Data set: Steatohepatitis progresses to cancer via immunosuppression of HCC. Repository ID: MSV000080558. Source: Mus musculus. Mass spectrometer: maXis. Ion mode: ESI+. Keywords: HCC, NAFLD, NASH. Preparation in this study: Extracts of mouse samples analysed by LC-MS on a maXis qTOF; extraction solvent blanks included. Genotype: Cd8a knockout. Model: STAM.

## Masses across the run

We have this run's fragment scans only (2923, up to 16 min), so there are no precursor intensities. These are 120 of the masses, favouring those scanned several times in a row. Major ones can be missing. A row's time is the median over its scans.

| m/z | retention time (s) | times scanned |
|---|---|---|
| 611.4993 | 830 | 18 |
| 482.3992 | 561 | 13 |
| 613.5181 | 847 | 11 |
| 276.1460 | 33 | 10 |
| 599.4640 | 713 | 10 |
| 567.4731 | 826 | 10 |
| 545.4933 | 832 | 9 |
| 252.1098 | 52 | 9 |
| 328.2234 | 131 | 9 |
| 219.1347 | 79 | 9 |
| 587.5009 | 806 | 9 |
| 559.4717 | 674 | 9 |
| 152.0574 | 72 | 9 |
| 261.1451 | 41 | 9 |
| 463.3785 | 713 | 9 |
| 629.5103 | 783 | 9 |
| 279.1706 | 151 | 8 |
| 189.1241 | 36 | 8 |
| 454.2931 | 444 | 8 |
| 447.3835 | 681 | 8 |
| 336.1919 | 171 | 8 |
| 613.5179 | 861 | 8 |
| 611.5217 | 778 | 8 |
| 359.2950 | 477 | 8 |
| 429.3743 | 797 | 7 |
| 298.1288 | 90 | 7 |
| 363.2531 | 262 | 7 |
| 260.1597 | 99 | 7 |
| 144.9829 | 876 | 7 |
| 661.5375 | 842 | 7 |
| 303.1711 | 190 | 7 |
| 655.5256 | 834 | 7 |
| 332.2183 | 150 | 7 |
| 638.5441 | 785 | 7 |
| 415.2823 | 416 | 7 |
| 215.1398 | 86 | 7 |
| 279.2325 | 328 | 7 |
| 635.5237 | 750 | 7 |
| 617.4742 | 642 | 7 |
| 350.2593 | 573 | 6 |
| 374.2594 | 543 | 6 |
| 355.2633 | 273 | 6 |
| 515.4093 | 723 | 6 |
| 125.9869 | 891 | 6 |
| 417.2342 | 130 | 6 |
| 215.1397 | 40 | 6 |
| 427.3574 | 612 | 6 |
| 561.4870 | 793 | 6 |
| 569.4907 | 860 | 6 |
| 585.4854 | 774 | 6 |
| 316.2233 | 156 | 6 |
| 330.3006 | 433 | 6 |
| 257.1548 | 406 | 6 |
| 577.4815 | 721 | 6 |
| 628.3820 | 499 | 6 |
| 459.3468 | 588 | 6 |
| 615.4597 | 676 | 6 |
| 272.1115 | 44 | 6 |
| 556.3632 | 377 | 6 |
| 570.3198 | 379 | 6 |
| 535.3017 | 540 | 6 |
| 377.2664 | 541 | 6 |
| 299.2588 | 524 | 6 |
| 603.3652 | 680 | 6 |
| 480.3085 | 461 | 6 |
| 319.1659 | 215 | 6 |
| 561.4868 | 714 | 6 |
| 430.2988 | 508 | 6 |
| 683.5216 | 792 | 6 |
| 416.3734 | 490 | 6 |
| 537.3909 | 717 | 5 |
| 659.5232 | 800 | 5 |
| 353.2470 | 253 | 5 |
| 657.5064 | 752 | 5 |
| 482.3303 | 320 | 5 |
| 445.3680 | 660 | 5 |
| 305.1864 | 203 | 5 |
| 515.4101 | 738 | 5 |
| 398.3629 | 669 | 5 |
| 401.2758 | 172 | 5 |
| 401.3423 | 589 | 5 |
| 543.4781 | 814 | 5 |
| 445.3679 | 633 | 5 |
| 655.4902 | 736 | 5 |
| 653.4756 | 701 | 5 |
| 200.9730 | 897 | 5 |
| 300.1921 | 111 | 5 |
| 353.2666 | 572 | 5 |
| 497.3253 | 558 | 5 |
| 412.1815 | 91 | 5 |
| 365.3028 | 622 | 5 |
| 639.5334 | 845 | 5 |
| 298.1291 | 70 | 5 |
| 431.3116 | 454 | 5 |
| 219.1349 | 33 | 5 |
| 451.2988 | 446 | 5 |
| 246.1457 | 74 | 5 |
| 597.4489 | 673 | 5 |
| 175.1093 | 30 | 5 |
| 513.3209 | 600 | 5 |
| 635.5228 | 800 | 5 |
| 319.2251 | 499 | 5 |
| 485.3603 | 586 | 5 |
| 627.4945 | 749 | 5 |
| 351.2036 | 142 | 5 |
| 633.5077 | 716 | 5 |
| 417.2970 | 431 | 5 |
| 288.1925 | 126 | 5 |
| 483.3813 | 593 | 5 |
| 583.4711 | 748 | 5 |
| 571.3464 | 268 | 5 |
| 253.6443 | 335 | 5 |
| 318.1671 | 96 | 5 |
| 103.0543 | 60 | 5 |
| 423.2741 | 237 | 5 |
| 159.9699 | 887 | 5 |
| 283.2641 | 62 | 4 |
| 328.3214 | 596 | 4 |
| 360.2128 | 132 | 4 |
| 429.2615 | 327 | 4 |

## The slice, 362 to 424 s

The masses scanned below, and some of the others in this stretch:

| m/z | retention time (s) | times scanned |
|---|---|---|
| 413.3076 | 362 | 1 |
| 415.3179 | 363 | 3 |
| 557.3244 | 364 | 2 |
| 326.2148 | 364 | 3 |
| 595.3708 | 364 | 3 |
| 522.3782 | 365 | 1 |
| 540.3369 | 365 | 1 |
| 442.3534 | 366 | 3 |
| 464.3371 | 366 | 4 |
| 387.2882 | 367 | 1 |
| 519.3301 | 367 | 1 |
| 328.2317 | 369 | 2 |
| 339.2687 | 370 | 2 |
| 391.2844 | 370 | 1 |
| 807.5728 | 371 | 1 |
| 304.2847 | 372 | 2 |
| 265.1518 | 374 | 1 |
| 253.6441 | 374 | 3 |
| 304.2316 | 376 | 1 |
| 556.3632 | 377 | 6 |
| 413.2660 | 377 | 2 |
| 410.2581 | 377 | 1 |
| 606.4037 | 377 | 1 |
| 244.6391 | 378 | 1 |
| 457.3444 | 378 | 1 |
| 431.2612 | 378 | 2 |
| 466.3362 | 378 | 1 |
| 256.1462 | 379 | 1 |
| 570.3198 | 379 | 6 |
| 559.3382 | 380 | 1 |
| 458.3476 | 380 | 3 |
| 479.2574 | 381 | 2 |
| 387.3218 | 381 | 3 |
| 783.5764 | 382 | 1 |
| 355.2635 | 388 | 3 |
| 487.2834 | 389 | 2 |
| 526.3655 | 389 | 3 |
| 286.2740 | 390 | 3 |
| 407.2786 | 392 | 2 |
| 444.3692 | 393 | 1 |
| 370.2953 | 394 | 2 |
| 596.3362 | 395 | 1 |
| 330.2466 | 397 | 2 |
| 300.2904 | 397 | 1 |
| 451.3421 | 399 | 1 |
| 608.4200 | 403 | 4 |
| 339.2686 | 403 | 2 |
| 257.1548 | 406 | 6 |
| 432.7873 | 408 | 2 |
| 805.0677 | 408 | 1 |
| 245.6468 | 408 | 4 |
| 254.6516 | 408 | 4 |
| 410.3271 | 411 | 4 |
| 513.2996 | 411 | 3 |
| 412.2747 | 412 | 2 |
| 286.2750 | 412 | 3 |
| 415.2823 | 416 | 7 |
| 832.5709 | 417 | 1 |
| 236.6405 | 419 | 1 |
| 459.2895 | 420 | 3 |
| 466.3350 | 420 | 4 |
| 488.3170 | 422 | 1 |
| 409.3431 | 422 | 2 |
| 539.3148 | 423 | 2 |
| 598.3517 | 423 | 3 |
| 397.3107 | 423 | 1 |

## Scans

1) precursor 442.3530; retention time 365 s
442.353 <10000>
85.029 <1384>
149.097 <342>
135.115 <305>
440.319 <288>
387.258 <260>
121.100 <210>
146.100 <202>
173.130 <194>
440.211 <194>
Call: Ion formula probably C25H48NO5+.

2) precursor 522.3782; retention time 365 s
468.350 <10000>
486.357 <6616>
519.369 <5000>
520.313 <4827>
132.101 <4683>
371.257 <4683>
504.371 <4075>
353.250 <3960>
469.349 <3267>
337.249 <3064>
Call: Ion formula probably C30H52NO6+.

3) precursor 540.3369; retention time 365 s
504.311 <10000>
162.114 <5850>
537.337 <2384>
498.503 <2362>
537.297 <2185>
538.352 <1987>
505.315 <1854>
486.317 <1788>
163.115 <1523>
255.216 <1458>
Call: Ion formula probably C29H50NO6S+.

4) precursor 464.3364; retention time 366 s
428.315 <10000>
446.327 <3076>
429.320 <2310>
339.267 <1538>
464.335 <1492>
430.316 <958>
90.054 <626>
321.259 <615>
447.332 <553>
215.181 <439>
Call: Likely formula C27H45NO5 ([M+H]+, ion C27H46NO5+). (p = 0.86). Likely class: Steroids and steroid derivatives. A better scan would help confirm this.
Fragment ions: 90.054: C3H8NO2+; 339.267: C24H35O+; 428.315: C27H42NO3+; 446.327: C27H44NO4+; 464.335: precursor

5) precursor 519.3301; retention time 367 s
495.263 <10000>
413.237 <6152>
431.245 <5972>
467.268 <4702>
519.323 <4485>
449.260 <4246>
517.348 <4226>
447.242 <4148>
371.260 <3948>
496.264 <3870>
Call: Ion formula probably C30H47O7+. A better scan would help confirm this. Some main peaks are unassigned, so the spectrum may be mixed.

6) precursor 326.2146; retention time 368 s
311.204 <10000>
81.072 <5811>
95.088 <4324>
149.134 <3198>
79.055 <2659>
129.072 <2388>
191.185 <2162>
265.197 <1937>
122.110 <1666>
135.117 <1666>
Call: Ion formula probably C18H32NO2S+.

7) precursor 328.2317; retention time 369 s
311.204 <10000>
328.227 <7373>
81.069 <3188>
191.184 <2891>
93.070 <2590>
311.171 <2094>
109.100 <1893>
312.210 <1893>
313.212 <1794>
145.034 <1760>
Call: Mass differences fit NH3 to 311.204. Small ions: 109.100 C8H13+, 93.070 C7H9+.

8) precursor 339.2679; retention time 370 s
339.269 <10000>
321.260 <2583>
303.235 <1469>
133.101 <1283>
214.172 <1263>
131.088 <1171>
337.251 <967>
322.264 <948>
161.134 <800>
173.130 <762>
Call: Ion formula probably C24H35O+. Another ion of the same compound would help confirm this.

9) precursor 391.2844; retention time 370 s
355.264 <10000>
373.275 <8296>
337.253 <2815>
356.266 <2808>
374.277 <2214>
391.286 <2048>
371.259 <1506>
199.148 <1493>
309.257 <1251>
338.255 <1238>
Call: Tentatively 12-Ketolithocholic acid, CC(CCC(=O)O)C1CCC2C3CCC4CC(O)CCC4(C)C3CC(=O)C12C (C24H38O4, [M+H]+). (p = 0.50).
Structure candidates for C24H38O4 [M+H]+, most likely first: 12-Ketolithocholic acid, CC(CCC(=O)O)C1CCC2C3CCC4CC(O)CCC4(C)C3CC(=O)C12C: 0.50; CC(CCC(=O)O)C1CCC2C3CCC4CCCCC4(C)C3C(=O)C(O)C12C: 0.07; 3beta-Hydroxy-11-oxo-5beta-cholan-24-oic Acid, CC(CCC(=O)O)C1CCC2C3CCC4CC(O)CCC4(C)C3C(=O)CC12C: 0.04; 3a,7k-chenodeoxy-cholic-acid, CC(CCC(=O)O)C1CCC2C3C(=O)CC4CC(O)CCC4(C)C3CCC12C: 0.04; 7beta-Hydroxy-12-oxo-5beta-cholan-24-oic Acid, CC(CCC(=O)O)C1CCC2C3C(O)CC4CCCCC4(C)C3CC(=O)C12C: 0.04; not listed: 0.31
Fragment ions: 199.148: C15H19+; 309.257: C23H33+; 337.253: C24H33O+; 355.264: C24H35O2+; 373.275: C24H37O3+; 391.286: precursor

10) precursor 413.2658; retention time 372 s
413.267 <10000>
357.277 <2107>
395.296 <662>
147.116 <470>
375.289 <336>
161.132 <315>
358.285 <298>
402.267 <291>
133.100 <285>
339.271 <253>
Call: Ion formula probably C24H38NaO4+. (p = 0.68).
Structure candidates for C24H38O4 [M+Na]+, most likely first: Apocholic acid, CC(CCC(=O)O)C1CCC2=C3CCC4CC(O)CCC4(C)C3CC(O)C21C: 0.25; 3beta,6beta-Dihydroxychol-4-en-24-oic Acid, CC(CCC(=O)O)C1CCC2C3CC(O)C4=CC(O)CCC4(C)C3CCC12C: 0.04; not listed: 0.71
Fragment ions: 133.100: C10H13+; 147.116: C11H15+; 161.132: C12H17+; 413.267: precursor

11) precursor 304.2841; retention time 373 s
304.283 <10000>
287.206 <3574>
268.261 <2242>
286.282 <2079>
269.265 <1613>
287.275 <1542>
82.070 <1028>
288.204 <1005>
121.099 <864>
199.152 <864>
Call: Ion formula C17H38NO3+; adduct and structure open. A better scan would help confirm this.

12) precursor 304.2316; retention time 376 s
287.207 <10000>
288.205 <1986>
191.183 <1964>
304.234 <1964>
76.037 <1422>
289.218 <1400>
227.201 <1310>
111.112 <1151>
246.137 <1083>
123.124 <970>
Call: Unknown.

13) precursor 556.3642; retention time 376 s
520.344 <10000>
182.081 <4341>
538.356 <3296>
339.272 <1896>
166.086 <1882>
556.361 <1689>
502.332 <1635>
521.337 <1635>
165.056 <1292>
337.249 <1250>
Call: Ion formula C33H50NO6+; adduct and structure open.

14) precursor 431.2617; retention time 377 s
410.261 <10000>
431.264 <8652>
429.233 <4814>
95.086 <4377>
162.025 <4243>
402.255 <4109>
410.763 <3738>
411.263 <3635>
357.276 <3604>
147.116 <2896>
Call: Small ions: 147.116 C11H15+.

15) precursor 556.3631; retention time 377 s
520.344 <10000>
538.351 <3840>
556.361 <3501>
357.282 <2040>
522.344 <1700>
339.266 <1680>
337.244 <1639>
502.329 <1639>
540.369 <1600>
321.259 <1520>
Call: Ion formula probably C33H50NO6+.

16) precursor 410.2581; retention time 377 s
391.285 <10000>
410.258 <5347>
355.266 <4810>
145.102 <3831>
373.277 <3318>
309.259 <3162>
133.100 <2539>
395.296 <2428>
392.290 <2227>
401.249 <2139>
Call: Small ions: 133.100 C10H13+.

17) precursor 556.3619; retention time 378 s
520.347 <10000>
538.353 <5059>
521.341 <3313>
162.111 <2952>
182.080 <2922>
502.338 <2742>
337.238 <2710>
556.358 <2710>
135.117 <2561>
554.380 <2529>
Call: Ion formula probably C33H50NO6+. A better scan would help confirm this.

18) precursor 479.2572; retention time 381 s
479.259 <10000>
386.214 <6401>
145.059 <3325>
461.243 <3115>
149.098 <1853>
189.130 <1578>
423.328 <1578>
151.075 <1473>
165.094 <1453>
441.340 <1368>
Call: Ion formula probably C25H39N2O5S+. A better scan would help confirm this.

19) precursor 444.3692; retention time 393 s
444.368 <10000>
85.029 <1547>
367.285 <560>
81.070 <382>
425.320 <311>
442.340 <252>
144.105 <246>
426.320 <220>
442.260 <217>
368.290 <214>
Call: Ion formula C25H50NO5+; adduct and structure open. (p = 0.94).
Fragment ions: 81.070: C6H9+; 85.029: C4H5O2+; 367.285: C22H39O4+; 444.368: precursor

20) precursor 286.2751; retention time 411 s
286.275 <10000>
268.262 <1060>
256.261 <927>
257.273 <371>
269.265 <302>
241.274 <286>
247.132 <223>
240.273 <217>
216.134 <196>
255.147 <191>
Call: Ion formula probably C17H36NO2+.

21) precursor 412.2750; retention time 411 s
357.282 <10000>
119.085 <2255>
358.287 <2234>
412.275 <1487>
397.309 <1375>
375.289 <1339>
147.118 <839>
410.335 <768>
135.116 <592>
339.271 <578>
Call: Small ions: 135.116 C10H15+, 119.085 C9H11+.

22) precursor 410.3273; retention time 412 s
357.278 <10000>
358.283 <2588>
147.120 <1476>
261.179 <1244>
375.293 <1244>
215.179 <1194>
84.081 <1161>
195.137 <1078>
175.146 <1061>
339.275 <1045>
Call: Tentatively ChenoDeoxyCholic acid, CC(CCC(=O)O)C1CCC2C3C(O)CC4CC(O)CCC4(C)C3CCC12C or a related isomer (C24H40O4, [M+NH4]+). (p = 0.62).
Structure candidates for C24H40O4 [M+NH4]+, most likely first: ChenoDeoxyCholic acid, CC(CCC(=O)O)C1CCC2C3C(O)CC4CC(O)CCC4(C)C3CCC12C: 0.08; Hyodeoxycholic acid, CC(CCC(=O)O)C1CCC2C3CC(O)C4CC(O)CCC4(C)C3CCC12C: 0.07; Deoxycholic acid, CC(CCC(=O)O)C1CCC2C3CCC4CC(O)CCC4(C)C3CC(O)C12C: 0.03; Isodeoxycholic acid, CC(CCC(=O)O)C1CCC2C3C(O)CC4CCCCC4(C)C3CC(O)C12C: 0.03; not listed: 0.79
Fragment ions: 215.179: C16H23+; 357.278: C24H37O2+

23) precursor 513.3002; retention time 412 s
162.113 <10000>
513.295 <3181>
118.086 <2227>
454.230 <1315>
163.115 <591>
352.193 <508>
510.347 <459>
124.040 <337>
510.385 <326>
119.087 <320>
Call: Small ions: 162.113 C7H16NO3+, 118.086 C5H12NO2+.

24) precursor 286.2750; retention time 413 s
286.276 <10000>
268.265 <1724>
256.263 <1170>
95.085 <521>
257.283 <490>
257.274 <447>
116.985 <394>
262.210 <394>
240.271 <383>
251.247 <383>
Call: Mass differences fit H2O to 268.265, CH2O to 256.263.

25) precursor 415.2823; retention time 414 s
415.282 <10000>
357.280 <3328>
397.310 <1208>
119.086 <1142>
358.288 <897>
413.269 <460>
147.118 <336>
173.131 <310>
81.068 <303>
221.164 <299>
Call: Ion formula C24H40NaO4+; adduct and structure open.

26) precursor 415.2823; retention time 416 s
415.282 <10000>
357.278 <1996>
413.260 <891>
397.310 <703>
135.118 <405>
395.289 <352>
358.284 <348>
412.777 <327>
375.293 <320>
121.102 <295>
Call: Tentatively Deoxycholic acid, CC(CCC(=O)O)C1CCC2C3CCC4CC(O)CCC4(C)C3CC(O)C12C or a related isomer (C24H40O4, [M+Na]+).

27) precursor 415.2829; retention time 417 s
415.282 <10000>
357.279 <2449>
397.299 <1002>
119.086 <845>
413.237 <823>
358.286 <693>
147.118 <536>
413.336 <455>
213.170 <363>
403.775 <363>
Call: Ion formula C24H40NaO4+; adduct and structure open. A better scan would help confirm this.

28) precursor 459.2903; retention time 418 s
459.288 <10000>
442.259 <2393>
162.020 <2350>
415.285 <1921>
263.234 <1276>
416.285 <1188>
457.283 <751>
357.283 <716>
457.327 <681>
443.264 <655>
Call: Mass differences fit HNCO to 416.285.

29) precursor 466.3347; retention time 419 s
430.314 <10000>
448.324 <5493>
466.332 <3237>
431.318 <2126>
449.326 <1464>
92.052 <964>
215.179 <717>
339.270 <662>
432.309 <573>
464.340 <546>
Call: Tentatively CSCCNC(=O)CCC(C)C1CCC2C3CCC4CC(O)CCC4(C)C3CC(O)C12C or a related isomer (C27H47NO3S, [M+H]+). (p = 0.52).
Structure candidates for C27H47NO3S [M+H]+, most likely first: CSCCNC(=O)CCC(C)C1CCC2C3CCC4CC(O)CCC4(C)C3CC(O)C12C: 0.41; CSCCNC(=O)CCC(C)C1CCC2C3C(O)CC4CC(O)CCC4(C)C3CCC12C: 0.21; not listed: 0.38
Fragment ions: 92.052: C3H10NS+; 215.179: C16H23+; 430.314: C27H44NOS+; 448.324: C27H46NO2S+; 466.332: precursor

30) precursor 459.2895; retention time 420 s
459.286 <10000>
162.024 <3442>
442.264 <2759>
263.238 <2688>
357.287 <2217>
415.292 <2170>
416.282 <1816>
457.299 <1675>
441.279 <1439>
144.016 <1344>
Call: Mass differences fit H2O to 441.279, HNCO to 416.282.

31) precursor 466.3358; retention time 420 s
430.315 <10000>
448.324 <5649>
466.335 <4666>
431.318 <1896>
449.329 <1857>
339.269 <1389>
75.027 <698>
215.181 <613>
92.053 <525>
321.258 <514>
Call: Tentatively CSCCNC(=O)CCC(C)C1CCC2C3CCC4CC(O)CCC4(C)C3CC(O)C12C or a related isomer (C27H47NO3S, [M+H]+). (p = 0.52). Likely class: Steroids and steroid derivatives.
Structure candidates for C27H47NO3S [M+H]+, most likely first: CSCCNC(=O)CCC(C)C1CCC2C3CCC4CC(O)CCC4(C)C3CC(O)C12C: 0.41; CSCCNC(=O)CCC(C)C1CCC2C3C(O)CC4CC(O)CCC4(C)C3CCC12C: 0.21; not listed: 0.38
Fragment ions: 75.027: C3H7S+; 92.053: C3H10NS+; 321.258: C24H33+; 339.269: C24H35O+; 430.315: C27H44NOS+; 448.324: C27H46NO2S+

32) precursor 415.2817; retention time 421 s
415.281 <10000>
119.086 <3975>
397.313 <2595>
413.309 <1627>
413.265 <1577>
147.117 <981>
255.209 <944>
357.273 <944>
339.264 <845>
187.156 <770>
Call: Likely formula C24H40O4 ([M+Na]+, ion C24H40NaO4+).

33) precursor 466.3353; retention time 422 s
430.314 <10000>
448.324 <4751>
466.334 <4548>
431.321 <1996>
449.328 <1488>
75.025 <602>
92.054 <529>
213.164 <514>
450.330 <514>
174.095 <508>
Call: Tentatively CSCCNC(=O)CCC(C)C1CCC2C3CCC4CC(O)CCC4(C)C3CC(O)C12C or a related isomer (C27H47NO3S, [M+H]+). (p = 0.52).
Structure candidates for C27H47NO3S [M+H]+, most likely first: CSCCNC(=O)CCC(C)C1CCC2C3CCC4CC(O)CCC4(C)C3CC(O)C12C: 0.41; CSCCNC(=O)CCC(C)C1CCC2C3C(O)CC4CC(O)CCC4(C)C3CCC12C: 0.21; not listed: 0.38
Fragment ions: 75.025: C3H7S+; 92.054: C3H10NS+; 174.095: C8H16NOS+; 213.164: C16H21+; 430.314: C27H44NOS+; 431.321: C27H45NOS+•; 448.324: C27H46NO2S+; 466.334: precursor

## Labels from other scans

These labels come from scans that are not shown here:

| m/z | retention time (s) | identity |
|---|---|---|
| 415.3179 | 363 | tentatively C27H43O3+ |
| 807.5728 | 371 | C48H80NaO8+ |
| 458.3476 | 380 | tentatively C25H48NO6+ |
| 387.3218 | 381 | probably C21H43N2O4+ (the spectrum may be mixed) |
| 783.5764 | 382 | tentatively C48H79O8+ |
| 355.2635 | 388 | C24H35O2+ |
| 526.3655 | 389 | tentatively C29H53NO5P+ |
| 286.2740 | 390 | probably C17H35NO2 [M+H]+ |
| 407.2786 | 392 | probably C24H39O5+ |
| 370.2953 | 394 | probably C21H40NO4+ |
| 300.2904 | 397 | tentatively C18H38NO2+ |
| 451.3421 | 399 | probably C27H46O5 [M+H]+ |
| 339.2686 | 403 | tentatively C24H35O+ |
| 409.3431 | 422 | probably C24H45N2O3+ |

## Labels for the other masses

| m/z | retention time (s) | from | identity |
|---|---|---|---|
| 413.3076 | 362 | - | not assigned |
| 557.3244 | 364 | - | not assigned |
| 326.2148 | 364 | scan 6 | tentatively C18H32NO2S+ |
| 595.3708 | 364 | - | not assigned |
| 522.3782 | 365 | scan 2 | tentatively C30H52NO6+ |
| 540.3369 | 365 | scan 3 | tentatively C29H50NO6S+ |
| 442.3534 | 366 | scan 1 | tentatively C25H48NO5+ |
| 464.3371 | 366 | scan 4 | probably C27H45NO5 [M+H]+ |
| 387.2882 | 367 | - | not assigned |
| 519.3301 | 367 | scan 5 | tentatively C30H47O7+ (the spectrum may be mixed) |
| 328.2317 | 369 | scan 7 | not assigned |
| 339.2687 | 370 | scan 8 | tentatively C24H35O+ |
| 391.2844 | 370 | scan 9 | tentatively 12-Ketolithocholic acid, C24H38O4 [M+H]+ |
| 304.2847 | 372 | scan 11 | probably C17H38NO3+ |
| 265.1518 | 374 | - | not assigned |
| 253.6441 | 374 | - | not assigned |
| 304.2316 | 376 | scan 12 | not assigned |
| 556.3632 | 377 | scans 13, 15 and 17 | probably C33H50NO6+ |
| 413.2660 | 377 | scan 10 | tentatively C24H38NaO4+ |
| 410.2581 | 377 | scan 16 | not assigned |
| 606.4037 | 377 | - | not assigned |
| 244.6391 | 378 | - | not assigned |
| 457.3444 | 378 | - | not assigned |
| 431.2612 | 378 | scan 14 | not assigned |
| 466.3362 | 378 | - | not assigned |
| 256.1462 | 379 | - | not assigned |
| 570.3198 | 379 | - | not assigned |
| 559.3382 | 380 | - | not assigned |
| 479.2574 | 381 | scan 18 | tentatively C25H39N2O5S+ |
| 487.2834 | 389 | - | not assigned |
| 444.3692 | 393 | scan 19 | C25H50NO5+ |
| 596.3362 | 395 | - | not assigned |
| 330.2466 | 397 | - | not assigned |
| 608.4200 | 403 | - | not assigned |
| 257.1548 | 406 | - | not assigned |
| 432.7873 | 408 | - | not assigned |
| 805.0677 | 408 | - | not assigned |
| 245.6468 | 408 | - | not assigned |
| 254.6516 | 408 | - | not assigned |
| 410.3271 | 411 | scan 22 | tentatively ChenoDeoxyCholic acid or an isomer, C24H40O4 [M+NH4]+ |
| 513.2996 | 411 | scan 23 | not assigned |
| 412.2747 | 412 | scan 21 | not assigned |
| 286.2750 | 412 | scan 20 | tentatively C17H36NO2+ |
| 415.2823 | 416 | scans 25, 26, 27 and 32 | tentatively Deoxycholic acid or an isomer, C24H40O4 [M+Na]+ |
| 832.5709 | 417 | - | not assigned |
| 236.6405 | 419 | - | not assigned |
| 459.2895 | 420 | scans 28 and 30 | not assigned |
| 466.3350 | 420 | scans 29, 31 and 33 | tentatively CSCCNC(=O)CCC(C)C1CCC2C3CCC4CC(O)CCC4(C)C3CC(O)C12C or an isomer, C27H47NO3S [M+H]+ |
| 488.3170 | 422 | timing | probably [M+Na]+ of the molecule that gives 466.3350 (C27H47NO3S) |
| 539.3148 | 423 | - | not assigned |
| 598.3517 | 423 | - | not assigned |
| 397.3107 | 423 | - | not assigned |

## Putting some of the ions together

- At 420 s, 2 masses probably come from one molecule, tentatively CSCCNC(=O)CCC(C)C1CCC2C3CCC4CC(O)CCC4(C)C3CC(O)C12C or an isomer (C27H47NO3S): 466.3350 [M+H]+ and 488.3170 [M+Na]+.